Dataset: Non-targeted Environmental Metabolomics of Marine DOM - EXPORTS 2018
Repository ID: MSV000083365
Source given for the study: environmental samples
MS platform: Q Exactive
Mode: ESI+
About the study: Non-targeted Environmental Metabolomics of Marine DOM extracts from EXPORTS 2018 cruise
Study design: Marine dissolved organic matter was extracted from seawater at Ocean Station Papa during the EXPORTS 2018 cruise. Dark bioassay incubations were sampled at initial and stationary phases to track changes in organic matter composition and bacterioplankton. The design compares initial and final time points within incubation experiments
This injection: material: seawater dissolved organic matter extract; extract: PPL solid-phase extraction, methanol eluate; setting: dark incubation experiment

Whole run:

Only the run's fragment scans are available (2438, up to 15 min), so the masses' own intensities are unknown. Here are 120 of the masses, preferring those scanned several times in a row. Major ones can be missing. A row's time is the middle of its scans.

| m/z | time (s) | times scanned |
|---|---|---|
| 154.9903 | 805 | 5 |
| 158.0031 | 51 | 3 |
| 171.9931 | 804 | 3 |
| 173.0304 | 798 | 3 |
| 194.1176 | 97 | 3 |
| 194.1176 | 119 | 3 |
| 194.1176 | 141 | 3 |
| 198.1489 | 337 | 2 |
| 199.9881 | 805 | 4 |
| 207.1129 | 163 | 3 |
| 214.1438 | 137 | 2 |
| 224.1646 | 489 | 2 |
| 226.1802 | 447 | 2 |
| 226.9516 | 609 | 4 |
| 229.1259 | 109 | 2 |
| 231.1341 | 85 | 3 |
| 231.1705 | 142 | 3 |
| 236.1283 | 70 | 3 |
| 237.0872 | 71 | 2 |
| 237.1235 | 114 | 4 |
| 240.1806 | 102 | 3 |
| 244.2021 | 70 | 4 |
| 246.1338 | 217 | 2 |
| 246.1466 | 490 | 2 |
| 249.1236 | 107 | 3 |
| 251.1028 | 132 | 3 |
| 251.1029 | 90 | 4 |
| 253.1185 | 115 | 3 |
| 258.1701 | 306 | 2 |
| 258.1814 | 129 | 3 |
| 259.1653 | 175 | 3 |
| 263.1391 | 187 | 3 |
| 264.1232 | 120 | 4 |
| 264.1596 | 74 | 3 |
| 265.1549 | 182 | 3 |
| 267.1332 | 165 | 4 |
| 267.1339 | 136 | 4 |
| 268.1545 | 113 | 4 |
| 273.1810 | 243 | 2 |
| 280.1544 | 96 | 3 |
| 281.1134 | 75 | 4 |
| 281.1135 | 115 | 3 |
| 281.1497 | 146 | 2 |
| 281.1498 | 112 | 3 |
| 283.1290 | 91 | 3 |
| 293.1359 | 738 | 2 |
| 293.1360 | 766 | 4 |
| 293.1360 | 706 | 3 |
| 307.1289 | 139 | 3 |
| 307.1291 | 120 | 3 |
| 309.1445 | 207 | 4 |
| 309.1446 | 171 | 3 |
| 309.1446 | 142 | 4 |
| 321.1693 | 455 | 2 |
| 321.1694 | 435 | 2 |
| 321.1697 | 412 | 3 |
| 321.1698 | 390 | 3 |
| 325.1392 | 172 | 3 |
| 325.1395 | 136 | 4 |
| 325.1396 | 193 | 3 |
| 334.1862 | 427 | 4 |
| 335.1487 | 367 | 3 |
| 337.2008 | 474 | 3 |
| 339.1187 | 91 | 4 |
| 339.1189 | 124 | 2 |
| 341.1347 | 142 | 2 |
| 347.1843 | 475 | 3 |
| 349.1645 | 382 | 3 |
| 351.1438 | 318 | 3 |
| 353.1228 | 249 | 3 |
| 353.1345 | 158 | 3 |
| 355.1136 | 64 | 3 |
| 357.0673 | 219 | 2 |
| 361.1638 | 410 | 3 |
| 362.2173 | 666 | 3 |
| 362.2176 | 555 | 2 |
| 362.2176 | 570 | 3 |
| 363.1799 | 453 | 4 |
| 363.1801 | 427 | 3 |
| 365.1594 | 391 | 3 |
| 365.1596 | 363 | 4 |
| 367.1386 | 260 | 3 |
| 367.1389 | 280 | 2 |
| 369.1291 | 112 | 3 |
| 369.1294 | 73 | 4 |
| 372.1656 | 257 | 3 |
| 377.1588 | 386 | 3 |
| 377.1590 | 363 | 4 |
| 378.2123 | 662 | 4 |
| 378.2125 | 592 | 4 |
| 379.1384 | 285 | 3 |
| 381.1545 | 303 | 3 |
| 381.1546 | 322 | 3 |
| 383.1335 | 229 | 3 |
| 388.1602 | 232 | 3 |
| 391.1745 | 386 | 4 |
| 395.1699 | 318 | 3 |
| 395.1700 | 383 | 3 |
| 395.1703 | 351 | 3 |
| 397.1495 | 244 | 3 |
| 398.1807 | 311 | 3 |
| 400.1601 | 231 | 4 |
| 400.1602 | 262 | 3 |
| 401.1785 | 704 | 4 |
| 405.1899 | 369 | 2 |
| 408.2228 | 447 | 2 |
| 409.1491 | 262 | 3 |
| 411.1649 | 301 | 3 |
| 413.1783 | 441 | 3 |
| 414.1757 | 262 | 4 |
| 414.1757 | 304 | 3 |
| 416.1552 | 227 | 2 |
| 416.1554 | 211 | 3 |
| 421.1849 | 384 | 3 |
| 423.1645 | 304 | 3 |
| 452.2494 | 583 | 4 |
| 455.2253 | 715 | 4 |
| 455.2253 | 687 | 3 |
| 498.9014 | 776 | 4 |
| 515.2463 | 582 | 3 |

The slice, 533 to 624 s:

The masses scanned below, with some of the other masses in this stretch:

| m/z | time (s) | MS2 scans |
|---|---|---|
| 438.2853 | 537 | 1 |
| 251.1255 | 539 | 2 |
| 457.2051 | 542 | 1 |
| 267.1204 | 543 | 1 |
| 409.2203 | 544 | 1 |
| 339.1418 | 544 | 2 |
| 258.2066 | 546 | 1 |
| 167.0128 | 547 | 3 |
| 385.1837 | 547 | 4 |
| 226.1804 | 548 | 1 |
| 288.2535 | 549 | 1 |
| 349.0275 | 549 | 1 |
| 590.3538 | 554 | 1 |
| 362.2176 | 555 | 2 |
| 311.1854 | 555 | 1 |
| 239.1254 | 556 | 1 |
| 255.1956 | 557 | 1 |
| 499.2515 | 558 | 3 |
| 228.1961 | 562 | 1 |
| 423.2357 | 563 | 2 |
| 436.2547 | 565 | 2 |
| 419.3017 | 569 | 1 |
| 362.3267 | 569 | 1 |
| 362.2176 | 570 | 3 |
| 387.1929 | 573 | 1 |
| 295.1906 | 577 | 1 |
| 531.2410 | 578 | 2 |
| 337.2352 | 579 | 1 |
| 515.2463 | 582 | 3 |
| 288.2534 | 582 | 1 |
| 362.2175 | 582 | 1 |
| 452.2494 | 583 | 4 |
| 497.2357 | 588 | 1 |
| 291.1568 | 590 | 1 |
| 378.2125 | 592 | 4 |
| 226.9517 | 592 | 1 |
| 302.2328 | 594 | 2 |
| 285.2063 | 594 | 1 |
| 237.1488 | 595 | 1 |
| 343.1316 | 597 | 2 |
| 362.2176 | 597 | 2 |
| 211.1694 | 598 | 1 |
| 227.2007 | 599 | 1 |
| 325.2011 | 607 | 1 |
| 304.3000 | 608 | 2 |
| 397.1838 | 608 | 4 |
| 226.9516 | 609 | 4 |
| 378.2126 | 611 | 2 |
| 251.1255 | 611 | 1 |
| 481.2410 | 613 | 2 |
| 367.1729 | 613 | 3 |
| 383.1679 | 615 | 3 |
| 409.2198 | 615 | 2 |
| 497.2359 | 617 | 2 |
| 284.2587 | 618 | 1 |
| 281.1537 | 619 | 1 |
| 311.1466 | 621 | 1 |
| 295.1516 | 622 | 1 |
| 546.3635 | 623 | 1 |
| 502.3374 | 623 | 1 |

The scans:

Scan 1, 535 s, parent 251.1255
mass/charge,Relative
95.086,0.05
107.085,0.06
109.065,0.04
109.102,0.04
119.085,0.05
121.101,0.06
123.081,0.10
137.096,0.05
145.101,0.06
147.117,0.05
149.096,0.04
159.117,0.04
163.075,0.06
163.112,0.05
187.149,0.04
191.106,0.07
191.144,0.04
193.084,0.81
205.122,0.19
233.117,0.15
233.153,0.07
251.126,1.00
C12H20NaO4+; most likely C12H20O4 as [M+Na]+. No structure assigned.
Assigned peaks:
m/z 95.086 C7H11+ loss of C5H9NaO4
m/z 107.085 C8H11+ loss of C4H9NaO4
m/z 109.065 C7H9O+ loss of C5H11NaO3
m/z 109.102 C8H13+ loss of C4H7NaO4
m/z 119.085 C9H11+
m/z 121.101 C9H13+ loss of C3H7NaO4
m/z 137.096 C9H13O+ loss of C3H7NaO3
m/z 145.101 C11H13+
m/z 147.117 C11H15+
m/z 149.096 C10H13O+
m/z 159.117 C12H15+
m/z 163.075 C10H11O2+
m/z 163.112 C11H15O+
m/z 193.084 C9H14NaO3+ loss of C3H6O
m/z 251.126 precursor

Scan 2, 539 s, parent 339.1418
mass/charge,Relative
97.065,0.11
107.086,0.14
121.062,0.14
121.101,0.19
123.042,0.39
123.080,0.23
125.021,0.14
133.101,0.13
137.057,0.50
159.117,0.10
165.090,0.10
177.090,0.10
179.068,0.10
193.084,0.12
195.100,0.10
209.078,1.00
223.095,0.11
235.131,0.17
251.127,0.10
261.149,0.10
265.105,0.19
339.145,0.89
Neutral losses: C6H10O4 to 193.084. Fragments with one fitting formula: 159.117 C12H15+, 133.101 C10H13+, 121.101 C9H13+, 107.086 C8H11+, 97.065 C6H9O+. Candidate ion formulas, none certain: C15H24NaO7+ 0.13. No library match.

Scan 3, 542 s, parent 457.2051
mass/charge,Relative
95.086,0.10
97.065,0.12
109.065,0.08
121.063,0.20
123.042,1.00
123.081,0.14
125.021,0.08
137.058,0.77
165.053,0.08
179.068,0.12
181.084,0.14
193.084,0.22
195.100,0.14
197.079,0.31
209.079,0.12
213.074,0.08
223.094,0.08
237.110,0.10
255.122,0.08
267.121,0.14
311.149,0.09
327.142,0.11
C20H34NaO10+; most likely C20H34O10 as [M+Na]+. No structure assigned.
Assigned peaks:
m/z 95.086 C7H11+
m/z 97.065 C6H9O+
m/z 109.065 C7H9O+
m/z 121.063 C6H10NaO+
m/z 123.042 C5H8NaO2+
m/z 125.021 C4H6NaO3+
m/z 137.058 C6H10NaO2+
m/z 165.053 C7H10NaO3+
m/z 179.068 C8H12NaO3+
m/z 181.084 C8H14NaO3+
m/z 193.084 C9H14NaO3+
m/z 195.100 C9H16NaO3+
m/z 197.079 C8H14NaO4+
m/z 209.079 C9H14NaO4+
m/z 213.074 C8H14NaO5+
m/z 223.094 C10H16NaO4+
m/z 237.110 C11H18NaO4+
m/z 267.121 C12H20NaO5+ loss of C8H14O5
m/z 311.149 C16H23O6+
m/z 327.142 C14H24NaO7+ loss of C6H10O3

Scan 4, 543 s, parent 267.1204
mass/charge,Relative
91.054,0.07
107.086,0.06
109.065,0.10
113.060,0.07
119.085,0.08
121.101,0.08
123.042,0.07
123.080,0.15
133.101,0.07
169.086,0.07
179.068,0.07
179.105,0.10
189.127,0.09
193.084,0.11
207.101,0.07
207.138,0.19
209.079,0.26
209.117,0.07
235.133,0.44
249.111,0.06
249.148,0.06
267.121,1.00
C12H20NaO5+; most likely C12H20O5 as [M+Na]+. No structure assigned. A better scan would help confirm this.
Assigned peaks:
m/z 91.054 C7H7+
m/z 107.086 C8H11+ loss of C4H9NaO5
m/z 109.065 C7H9O+ loss of C5H11NaO4
m/z 113.060 C6H9O2+ loss of C6H11NaO3
m/z 119.085 C9H11+
m/z 121.101 C9H13+ loss of C3H7NaO5
m/z 123.042 C5H8NaO2+ loss of C7H12O3
m/z 133.101 C10H13+
m/z 169.086 C9H13O3+ loss of C3H7NaO2
m/z 179.068 C8H12NaO3+ loss of C4H8O2
m/z 179.105 C9H16NaO2+ loss of C3H4O3
m/z 193.084 C9H14NaO3+ loss of C3H6O2
m/z 207.101 C12H15O3+
m/z 209.079 C9H14NaO4+ loss of C3H6O
m/z 209.117 C12H17O3+
m/z 249.111 C12H18NaO4+ loss of H2O
m/z 267.121 precursor

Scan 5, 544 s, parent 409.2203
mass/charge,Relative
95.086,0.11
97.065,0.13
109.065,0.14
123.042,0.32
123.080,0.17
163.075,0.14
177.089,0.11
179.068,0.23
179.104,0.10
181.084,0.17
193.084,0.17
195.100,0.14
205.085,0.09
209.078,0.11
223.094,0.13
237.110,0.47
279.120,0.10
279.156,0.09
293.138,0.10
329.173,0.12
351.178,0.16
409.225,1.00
Fragments with one fitting formula: 109.065 C7H9O+, 97.065 C6H9O+, 95.086 C7H11+. Candidate ion formulas, none certain: C20H34NaO7+ 0.08. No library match.

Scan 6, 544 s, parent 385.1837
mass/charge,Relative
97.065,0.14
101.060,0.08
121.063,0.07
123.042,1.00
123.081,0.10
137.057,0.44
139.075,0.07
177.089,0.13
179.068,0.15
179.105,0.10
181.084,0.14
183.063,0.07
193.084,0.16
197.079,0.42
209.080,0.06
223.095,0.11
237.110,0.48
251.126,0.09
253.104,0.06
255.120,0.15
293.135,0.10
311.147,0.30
Ion formula probably C17H30NaO8+.
Assigned peaks:
m/z 97.065 C6H9O+
m/z 101.060 C5H9O2+
m/z 121.063 C6H10NaO+
m/z 123.042 C5H8NaO2+
m/z 137.057 C6H10NaO2+
m/z 139.075 C8H11O2+
m/z 177.089 C9H14NaO2+
m/z 179.068 C8H12NaO3+
m/z 179.105 C9H16NaO2+
m/z 181.084 C8H14NaO3+
m/z 183.063 C7H12NaO4+
m/z 193.084 C9H14NaO3+ loss of C8H16O5
m/z 197.079 C8H14NaO4+ loss of C9H16O4
m/z 223.095 C10H16NaO4+ loss of C7H14O4
m/z 237.110 C11H18NaO4+ loss of C6H12O4
m/z 251.126 C12H20NaO4+ loss of C5H10O4
m/z 253.104 C11H18NaO5+ loss of C6H12O3
m/z 255.120 C11H20NaO5+ loss of C6H10O3
m/z 311.147 C14H24NaO6+ loss of C3H6O2

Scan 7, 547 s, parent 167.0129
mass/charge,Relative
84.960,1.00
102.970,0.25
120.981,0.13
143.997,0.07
Reads as inorganic or metal-containing ion.

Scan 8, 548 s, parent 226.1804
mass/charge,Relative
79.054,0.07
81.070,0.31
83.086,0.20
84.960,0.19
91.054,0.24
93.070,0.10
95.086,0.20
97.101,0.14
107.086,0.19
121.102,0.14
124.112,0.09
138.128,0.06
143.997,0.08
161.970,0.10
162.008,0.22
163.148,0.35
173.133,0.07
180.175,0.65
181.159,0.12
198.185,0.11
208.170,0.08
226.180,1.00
Ion formula C13H24NO2+; adduct and structure open.
Assigned peaks:
m/z 79.054 C6H7+ loss of C7H17NO2
m/z 81.070 C6H9+ loss of C7H15NO2
m/z 83.086 C6H11+ loss of C7H13NO2
m/z 91.054 C7H7+
m/z 93.070 C7H9+ loss of C6H15NO2
m/z 95.086 C7H11+ loss of C6H13NO2
m/z 97.101 C7H13+ loss of C6H11NO2
m/z 107.086 C8H11+ loss of C5H13NO2
m/z 121.102 C9H13+ loss of C4H11NO2
m/z 124.112 C8H14N+ loss of C5H10O2
m/z 138.128 C9H16N+ loss of C4H8O2
m/z 163.148 C12H19+ loss of CH5NO2
m/z 173.133 C13H17+ loss of 2 H2O + NH3
m/z 180.175 C12H22N+ loss of CH2O2
m/z 181.159 C12H21O+ loss of CH3NO
m/z 198.185 C12H24NO+ loss of CO
m/z 208.170 C13H22NO+ loss of H2O
m/z 226.180 precursor

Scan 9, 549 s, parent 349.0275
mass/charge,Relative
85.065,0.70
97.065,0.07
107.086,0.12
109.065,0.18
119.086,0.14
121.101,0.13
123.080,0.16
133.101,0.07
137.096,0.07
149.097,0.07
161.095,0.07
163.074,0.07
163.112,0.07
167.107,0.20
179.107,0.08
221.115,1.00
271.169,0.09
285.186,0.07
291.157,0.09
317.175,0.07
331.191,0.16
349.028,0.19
Fragments with one fitting formula: 137.096 C9H13O+, 133.101 C10H13+, 121.101 C9H13+, 119.086 C9H11+, 109.065 C7H9O+, 107.086 C8H11+, 97.065 C6H9O+, 85.065 C5H9O+. Formula: undetermined. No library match.

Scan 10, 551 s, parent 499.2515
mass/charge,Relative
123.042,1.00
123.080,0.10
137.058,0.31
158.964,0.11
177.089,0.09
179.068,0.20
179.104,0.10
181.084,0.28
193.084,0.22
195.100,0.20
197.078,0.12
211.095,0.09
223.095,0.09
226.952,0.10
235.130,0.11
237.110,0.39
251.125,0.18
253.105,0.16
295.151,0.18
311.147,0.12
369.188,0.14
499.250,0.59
Ion formula probably C23H40NaO10+.
Assigned peaks:
m/z 123.042 C5H8NaO2+
m/z 137.058 C6H10NaO2+
m/z 177.089 C9H14NaO2+
m/z 179.068 C8H12NaO3+
m/z 179.104 C9H16NaO2+
m/z 181.084 C8H14NaO3+
m/z 193.084 C9H14NaO3+
m/z 195.100 C9H16NaO3+
m/z 197.078 C8H14NaO4+
m/z 211.095 C9H16NaO4+
m/z 223.095 C10H16NaO4+
m/z 235.130 C12H20NaO3+
m/z 237.110 C11H18NaO4+
m/z 251.125 C12H20NaO4+
m/z 253.105 C11H18NaO5+
m/z 311.147 C14H24NaO6+ loss of C9H16O4
m/z 369.188 C17H30NaO7+ loss of C6H10O3
m/z 499.250 precursor

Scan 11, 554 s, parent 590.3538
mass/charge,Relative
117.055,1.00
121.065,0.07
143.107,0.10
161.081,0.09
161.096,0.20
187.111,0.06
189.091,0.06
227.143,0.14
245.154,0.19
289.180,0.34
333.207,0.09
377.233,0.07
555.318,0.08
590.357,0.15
C29H52NO11+; most likely C29H48O11 as [M+NH4]+. No structure assigned.
Assigned peaks:
m/z 117.055 C5H9O3+
m/z 121.065 C8H9O+
m/z 143.107 C8H15O2+
m/z 161.081 C7H13O4+
m/z 161.096 C11H13O+
m/z 187.111 C13H15O+
m/z 189.091 C12H13O2+
m/z 227.143 C16H19O+
m/z 245.154 C16H21O2+
m/z 289.180 C18H25O3+
m/z 555.318 C29H47O10+ loss of H2O + NH3
m/z 590.357 precursor

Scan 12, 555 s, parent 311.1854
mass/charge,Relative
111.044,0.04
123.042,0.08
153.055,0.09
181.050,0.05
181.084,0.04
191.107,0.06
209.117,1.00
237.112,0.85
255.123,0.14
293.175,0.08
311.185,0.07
C17H27O5+; most likely C17H26O5 as [M+H]+. No structure assigned.
Assigned peaks:
m/z 111.044 C6H7O2+
m/z 153.055 C8H9O3+ loss of C9H18O2
m/z 181.050 C9H9O4+ loss of C8H18O
m/z 191.107 C12H15O2+ loss of C5H12O3
m/z 209.117 C12H17O3+ loss of C5H10O2
m/z 237.112 C13H17O4+ loss of C4H10O
m/z 255.123 C13H19O5+ loss of C4H8
m/z 293.175 C17H25O4+ loss of H2O
m/z 311.185 precursor

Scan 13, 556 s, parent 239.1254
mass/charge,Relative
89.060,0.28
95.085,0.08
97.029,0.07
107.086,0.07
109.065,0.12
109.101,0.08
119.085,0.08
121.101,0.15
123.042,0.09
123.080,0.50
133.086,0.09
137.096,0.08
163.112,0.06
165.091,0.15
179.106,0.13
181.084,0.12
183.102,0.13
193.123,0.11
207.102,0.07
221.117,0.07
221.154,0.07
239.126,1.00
C11H20NaO4+; most likely C11H20O4 as [M+Na]+. No structure assigned. A better scan would help confirm this.
Assigned peaks:
m/z 89.060 C4H9O2+ loss of C7H11NaO2
m/z 95.085 C7H11+ loss of C4H9NaO4
m/z 97.029 C5H5O2+
m/z 107.086 C8H11+
m/z 109.065 C7H9O+
m/z 109.101 C8H13+ loss of C3H7NaO4
m/z 119.085 C9H11+
m/z 121.101 C9H13+
m/z 123.042 C5H8NaO2+ loss of C6H12O2
m/z 133.086 C6H13O3+ loss of C5H7NaO
m/z 137.096 C9H13O+
m/z 163.112 C11H15O+
m/z 165.091 C10H13O2+
m/z 179.106 C11H15O2+
m/z 181.084 C8H14NaO3+ loss of C3H6O
m/z 183.102 C10H15O3+
m/z 239.126 precursor

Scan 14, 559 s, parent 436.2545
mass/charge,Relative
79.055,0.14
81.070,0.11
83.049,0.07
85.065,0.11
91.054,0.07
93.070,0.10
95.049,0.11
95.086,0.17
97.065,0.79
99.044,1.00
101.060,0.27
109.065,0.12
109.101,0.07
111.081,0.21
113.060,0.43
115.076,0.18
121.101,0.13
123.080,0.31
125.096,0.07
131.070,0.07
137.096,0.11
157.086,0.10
C20H38NO9+; most likely C20H34O9 as [M+NH4]+. No structure assigned.
Assigned peaks:
m/z 79.055 C6H7+
m/z 81.070 C6H9+
m/z 83.049 C5H7O+
m/z 85.065 C5H9O+
m/z 91.054 C7H7+
m/z 93.070 C7H9+
m/z 95.049 C6H7O+
m/z 95.086 C7H11+
m/z 97.065 C6H9O+
m/z 99.044 C5H7O2+
m/z 101.060 C5H9O2+
m/z 109.065 C7H9O+
m/z 109.101 C8H13+
m/z 111.081 C7H11O+
m/z 113.060 C6H9O2+
m/z 115.076 C6H11O2+
m/z 121.101 C9H13+
m/z 125.096 C8H13O+
m/z 131.070 C6H11O3+
m/z 137.096 C9H13O+
m/z 157.086 C8H13O3+

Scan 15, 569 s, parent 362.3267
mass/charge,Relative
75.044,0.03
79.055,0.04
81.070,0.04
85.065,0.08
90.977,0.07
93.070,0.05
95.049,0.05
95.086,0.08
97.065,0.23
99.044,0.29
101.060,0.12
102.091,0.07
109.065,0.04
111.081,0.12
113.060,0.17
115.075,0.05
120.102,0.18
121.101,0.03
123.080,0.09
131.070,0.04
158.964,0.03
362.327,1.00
C20H44NO4+; most likely C20H44NO4 as [M]+. No structure assigned.
Assigned peaks:
m/z 75.044 C3H7O2+
m/z 79.055 C6H7+
m/z 81.070 C6H9+
m/z 85.065 C5H9O+
m/z 93.070 C7H9+
m/z 95.049 C6H7O+
m/z 95.086 C7H11+
m/z 97.065 C6H9O+
m/z 99.044 C5H7O2+
m/z 101.060 C5H9O2+
m/z 102.091 C5H12NO+
m/z 109.065 C7H9O+
m/z 111.081 C7H11O+
m/z 113.060 C6H9O2+
m/z 115.075 C6H11O2+
m/z 120.102 C5H14NO2+
m/z 121.101 C9H13+
m/z 131.070 C6H11O3+
m/z 362.327 precursor

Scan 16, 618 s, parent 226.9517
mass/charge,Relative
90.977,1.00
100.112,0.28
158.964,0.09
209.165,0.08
Reads as salt cluster ion.

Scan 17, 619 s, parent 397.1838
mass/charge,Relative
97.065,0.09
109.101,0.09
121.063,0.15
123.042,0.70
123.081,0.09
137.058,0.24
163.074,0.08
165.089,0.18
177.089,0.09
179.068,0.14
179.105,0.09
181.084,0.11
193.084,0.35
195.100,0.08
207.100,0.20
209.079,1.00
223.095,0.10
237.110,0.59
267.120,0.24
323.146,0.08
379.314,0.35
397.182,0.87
C18H30NaO8+; most likely C18H30O8 as [M+Na]+. No structure assigned.
Assigned peaks:
m/z 97.065 C6H9O+
m/z 109.101 C8H13+
m/z 121.063 C6H10NaO+
m/z 123.042 C5H8NaO2+
m/z 137.058 C6H10NaO2+
m/z 163.074 C8H12NaO2+
m/z 165.089 C8H14NaO2+
m/z 177.089 C9H14NaO2+
m/z 179.068 C8H12NaO3+
m/z 179.105 C9H16NaO2+
m/z 181.084 C8H14NaO3+
m/z 193.084 C9H14NaO3+
m/z 195.100 C9H16NaO3+
m/z 207.100 C10H16NaO3+ loss of C8H14O5
m/z 209.079 C9H14NaO4+ loss of C9H16O4
m/z 223.095 C10H16NaO4+ loss of C8H14O4
m/z 237.110 C11H18NaO4+ loss of C7H12O4
m/z 267.120 C12H20NaO5+ loss of C6H10O3
m/z 323.146 C15H24NaO6+ loss of C3H6O2
m/z 397.182 precursor

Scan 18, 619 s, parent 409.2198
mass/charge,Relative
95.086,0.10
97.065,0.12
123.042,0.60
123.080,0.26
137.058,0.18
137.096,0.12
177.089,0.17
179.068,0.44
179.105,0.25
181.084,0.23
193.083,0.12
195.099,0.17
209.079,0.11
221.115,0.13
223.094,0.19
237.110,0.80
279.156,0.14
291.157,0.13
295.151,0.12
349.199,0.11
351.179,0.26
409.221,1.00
C20H34NaO7+; most likely C20H34O7 as [M+Na]+. No structure assigned.
Assigned peaks:
m/z 95.086 C7H11+
m/z 97.065 C6H9O+
m/z 123.042 C5H8NaO2+
m/z 137.058 C6H10NaO2+
m/z 137.096 C9H13O+
m/z 177.089 C9H14NaO2+
m/z 179.068 C8H12NaO3+
m/z 179.105 C9H16NaO2+
m/z 181.084 C8H14NaO3+
m/z 193.083 C9H14NaO3+
m/z 195.099 C9H16NaO3+
m/z 209.079 C9H14NaO4+
m/z 221.115 C11H18NaO3+ loss of C9H16O4
m/z 223.094 C10H16NaO4+ loss of C10H18O3
m/z 237.110 C11H18NaO4+ loss of C9H16O3
m/z 279.156 C14H24NaO4+ loss of C6H10O3
m/z 291.157 C15H24NaO4+ loss of C5H10O3
m/z 295.151 C14H24NaO5+ loss of C6H10O2
m/z 349.199 C18H30NaO5+ loss of C2H4O2
m/z 351.179 C17H28NaO6+ loss of C3H6O
m/z 409.221 precursor

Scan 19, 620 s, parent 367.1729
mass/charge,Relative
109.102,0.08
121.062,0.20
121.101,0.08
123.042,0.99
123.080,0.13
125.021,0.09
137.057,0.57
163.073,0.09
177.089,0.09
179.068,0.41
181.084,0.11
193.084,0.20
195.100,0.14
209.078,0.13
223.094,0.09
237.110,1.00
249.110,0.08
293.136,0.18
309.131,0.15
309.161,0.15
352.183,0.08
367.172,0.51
C17H28NaO7+; most likely C17H28O7 as [M+Na]+. No structure assigned.
Assigned peaks:
m/z 109.102 C8H13+
m/z 121.062 C6H10NaO+
m/z 121.101 C9H13+
m/z 123.042 C5H8NaO2+
m/z 125.021 C4H6NaO3+
m/z 137.057 C6H10NaO2+
m/z 163.073 C8H12NaO2+
m/z 177.089 C9H14NaO2+ loss of C8H14O5
m/z 179.068 C8H12NaO3+ loss of C9H16O4
m/z 181.084 C8H14NaO3+ loss of C9H14O4
m/z 193.084 C9H14NaO3+ loss of C8H14O4
m/z 195.100 C9H16NaO3+ loss of C8H12O4
m/z 209.078 C9H14NaO4+ loss of C8H14O3
m/z 223.094 C10H16NaO4+ loss of C7H12O3
m/z 237.110 C11H18NaO4+ loss of C6H10O3
m/z 249.110 C12H18NaO4+ loss of C5H10O3
m/z 293.136 C14H22NaO5+ loss of C3H6O2
m/z 309.131 C14H22NaO6+ loss of C3H6O
m/z 367.172 precursor

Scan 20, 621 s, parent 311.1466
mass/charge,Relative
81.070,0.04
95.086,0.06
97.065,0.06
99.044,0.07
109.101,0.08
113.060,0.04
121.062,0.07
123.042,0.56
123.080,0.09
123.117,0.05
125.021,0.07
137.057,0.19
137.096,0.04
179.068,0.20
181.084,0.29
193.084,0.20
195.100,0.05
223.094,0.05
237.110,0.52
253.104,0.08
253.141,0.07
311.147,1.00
C14H24NaO6+; most likely C14H24O6 as [M+Na]+. No structure assigned.
Assigned peaks:
m/z 81.070 C6H9+
m/z 95.086 C7H11+
m/z 97.065 C6H9O+
m/z 99.044 C5H7O2+
m/z 109.101 C8H13+
m/z 113.060 C6H9O2+ loss of C8H15NaO4
m/z 121.062 C6H10NaO+ loss of C8H14O5
m/z 123.042 C5H8NaO2+ loss of C9H16O4
m/z 123.117 C9H15+ loss of C5H9NaO6
m/z 125.021 C4H6NaO3+ loss of C10H18O3
m/z 137.057 C6H10NaO2+ loss of C8H14O4
m/z 137.096 C9H13O+ loss of C5H11NaO5
m/z 179.068 C8H12NaO3+ loss of C6H12O3
m/z 181.084 C8H14NaO3+ loss of C6H10O3
m/z 193.084 C9H14NaO3+ loss of C5H10O3
m/z 195.100 C9H16NaO3+ loss of C5H8O3
m/z 223.094 C10H16NaO4+ loss of C4H8O2
m/z 237.110 C11H18NaO4+ loss of C3H6O2
m/z 253.104 C11H18NaO5+ loss of C3H6O
m/z 253.141 C12H22NaO4+ loss of C2H2O2
m/z 311.147 precursor

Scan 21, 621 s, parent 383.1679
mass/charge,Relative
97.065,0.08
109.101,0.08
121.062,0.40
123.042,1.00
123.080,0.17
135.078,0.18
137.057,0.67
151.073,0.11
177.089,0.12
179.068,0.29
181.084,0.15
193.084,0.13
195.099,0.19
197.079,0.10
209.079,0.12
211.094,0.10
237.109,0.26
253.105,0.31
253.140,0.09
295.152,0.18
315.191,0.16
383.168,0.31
C17H28NaO8+; most likely C17H28O8 as [M+Na]+. No structure assigned.
Assigned peaks:
m/z 97.065 C6H9O+
m/z 109.101 C8H13+
m/z 121.062 C6H10NaO+
m/z 123.042 C5H8NaO2+
m/z 135.078 C7H12NaO+
m/z 137.057 C6H10NaO2+
m/z 151.073 C7H12NaO2+
m/z 177.089 C9H14NaO2+
m/z 179.068 C8H12NaO3+
m/z 181.084 C8H14NaO3+
m/z 193.084 C9H14NaO3+ loss of C8H14O5
m/z 195.099 C9H16NaO3+ loss of C8H12O5
m/z 197.079 C8H14NaO4+ loss of C9H14O4
m/z 209.079 C9H14NaO4+ loss of C8H14O4
m/z 211.094 C9H16NaO4+ loss of C8H12O4
m/z 237.109 C11H18NaO4+ loss of C6H10O4
m/z 253.105 C11H18NaO5+ loss of C6H10O3
m/z 295.152 C14H24NaO5+ loss of C3H4O3
m/z 383.168 precursor

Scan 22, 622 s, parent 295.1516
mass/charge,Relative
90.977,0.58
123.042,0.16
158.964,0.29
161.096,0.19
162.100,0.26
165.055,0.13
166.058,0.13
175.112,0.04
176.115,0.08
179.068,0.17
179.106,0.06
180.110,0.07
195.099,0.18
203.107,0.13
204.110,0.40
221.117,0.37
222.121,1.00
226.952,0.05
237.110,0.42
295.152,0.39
Ion formula probably C12H19N6O3+. The call may need more than this one scan.

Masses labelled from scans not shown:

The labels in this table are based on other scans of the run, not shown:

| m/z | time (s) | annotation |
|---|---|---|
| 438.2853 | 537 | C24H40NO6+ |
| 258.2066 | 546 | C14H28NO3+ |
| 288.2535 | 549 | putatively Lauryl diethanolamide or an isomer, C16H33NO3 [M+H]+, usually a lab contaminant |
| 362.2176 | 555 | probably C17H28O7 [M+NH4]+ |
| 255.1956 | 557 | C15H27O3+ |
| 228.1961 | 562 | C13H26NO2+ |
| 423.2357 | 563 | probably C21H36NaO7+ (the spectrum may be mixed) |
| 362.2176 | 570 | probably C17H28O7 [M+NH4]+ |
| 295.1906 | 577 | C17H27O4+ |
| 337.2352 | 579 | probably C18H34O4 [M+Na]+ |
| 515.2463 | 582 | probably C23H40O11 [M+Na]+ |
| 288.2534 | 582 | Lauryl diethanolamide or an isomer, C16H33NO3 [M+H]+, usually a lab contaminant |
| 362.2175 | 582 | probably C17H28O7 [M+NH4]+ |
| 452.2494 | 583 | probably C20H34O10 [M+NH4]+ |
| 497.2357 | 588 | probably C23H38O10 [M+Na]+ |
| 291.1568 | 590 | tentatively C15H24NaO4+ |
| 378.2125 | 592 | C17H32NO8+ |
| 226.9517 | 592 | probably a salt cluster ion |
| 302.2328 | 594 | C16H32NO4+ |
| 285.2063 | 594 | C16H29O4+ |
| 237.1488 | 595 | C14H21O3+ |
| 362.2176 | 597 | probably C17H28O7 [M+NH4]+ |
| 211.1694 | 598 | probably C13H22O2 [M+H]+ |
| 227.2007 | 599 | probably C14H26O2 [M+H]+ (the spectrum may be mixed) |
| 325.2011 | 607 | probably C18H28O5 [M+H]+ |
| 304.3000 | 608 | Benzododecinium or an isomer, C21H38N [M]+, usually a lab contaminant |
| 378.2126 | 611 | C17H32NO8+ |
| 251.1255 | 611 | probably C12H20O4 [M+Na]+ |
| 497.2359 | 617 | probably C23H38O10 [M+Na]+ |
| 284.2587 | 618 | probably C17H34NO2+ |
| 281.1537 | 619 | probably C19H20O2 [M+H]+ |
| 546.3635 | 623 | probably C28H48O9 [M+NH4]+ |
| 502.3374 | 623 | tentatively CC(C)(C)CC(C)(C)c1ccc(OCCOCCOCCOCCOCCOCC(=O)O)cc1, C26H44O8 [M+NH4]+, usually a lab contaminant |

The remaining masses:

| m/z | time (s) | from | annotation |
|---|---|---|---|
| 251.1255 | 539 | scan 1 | probably C12H20O4 [M+Na]+ |
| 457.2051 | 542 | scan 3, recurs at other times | probably C20H34O10 [M+Na]+ (perhaps background, or a peak's tail) |
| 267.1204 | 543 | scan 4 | probably C12H20O5 [M+Na]+ |
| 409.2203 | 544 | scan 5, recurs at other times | unknown (perhaps background, or a peak's tail) |
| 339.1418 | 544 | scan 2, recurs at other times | unknown (perhaps background, or a peak's tail) |
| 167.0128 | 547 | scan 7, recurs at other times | probably an inorganic or metal-containing ion (perhaps background, or a peak's tail) |
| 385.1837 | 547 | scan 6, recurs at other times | tentatively C17H30NaO8+ (perhaps background, or a peak's tail) |
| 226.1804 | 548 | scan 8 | C13H24NO2+ |
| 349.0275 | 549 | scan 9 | unknown |
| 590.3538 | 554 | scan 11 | probably C29H48O11 [M+NH4]+ |
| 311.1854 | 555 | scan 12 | probably C17H26O5 [M+H]+ |
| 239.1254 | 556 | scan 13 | probably C11H20O4 [M+Na]+ |
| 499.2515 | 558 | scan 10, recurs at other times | tentatively C23H40NaO10+ (perhaps background, or a peak's tail) |
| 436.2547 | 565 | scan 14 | probably C20H34O9 [M+NH4]+ |
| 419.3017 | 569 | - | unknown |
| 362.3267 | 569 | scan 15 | probably C20H44NO4 [M]+ |
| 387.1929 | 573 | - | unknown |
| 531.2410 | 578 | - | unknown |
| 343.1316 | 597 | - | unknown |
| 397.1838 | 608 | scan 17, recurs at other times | probably C18H30O8 [M+Na]+ (perhaps background, or a peak's tail) |
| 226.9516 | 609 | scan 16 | probably a salt cluster ion |
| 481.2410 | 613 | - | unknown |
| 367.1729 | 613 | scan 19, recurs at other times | probably C17H28O7 [M+Na]+ (perhaps background, or a peak's tail) |
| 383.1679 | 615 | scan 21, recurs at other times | probably C17H28O8 [M+Na]+ (perhaps background, or a peak's tail) |
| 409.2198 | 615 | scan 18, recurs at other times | probably C20H34O7 [M+Na]+ (perhaps background, or a peak's tail) |
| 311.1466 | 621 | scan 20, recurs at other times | probably C14H24O6 [M+Na]+ (perhaps background, or a peak's tail) |
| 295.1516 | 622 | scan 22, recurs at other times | tentatively C12H19N6O3+ (perhaps background, or a peak's tail) |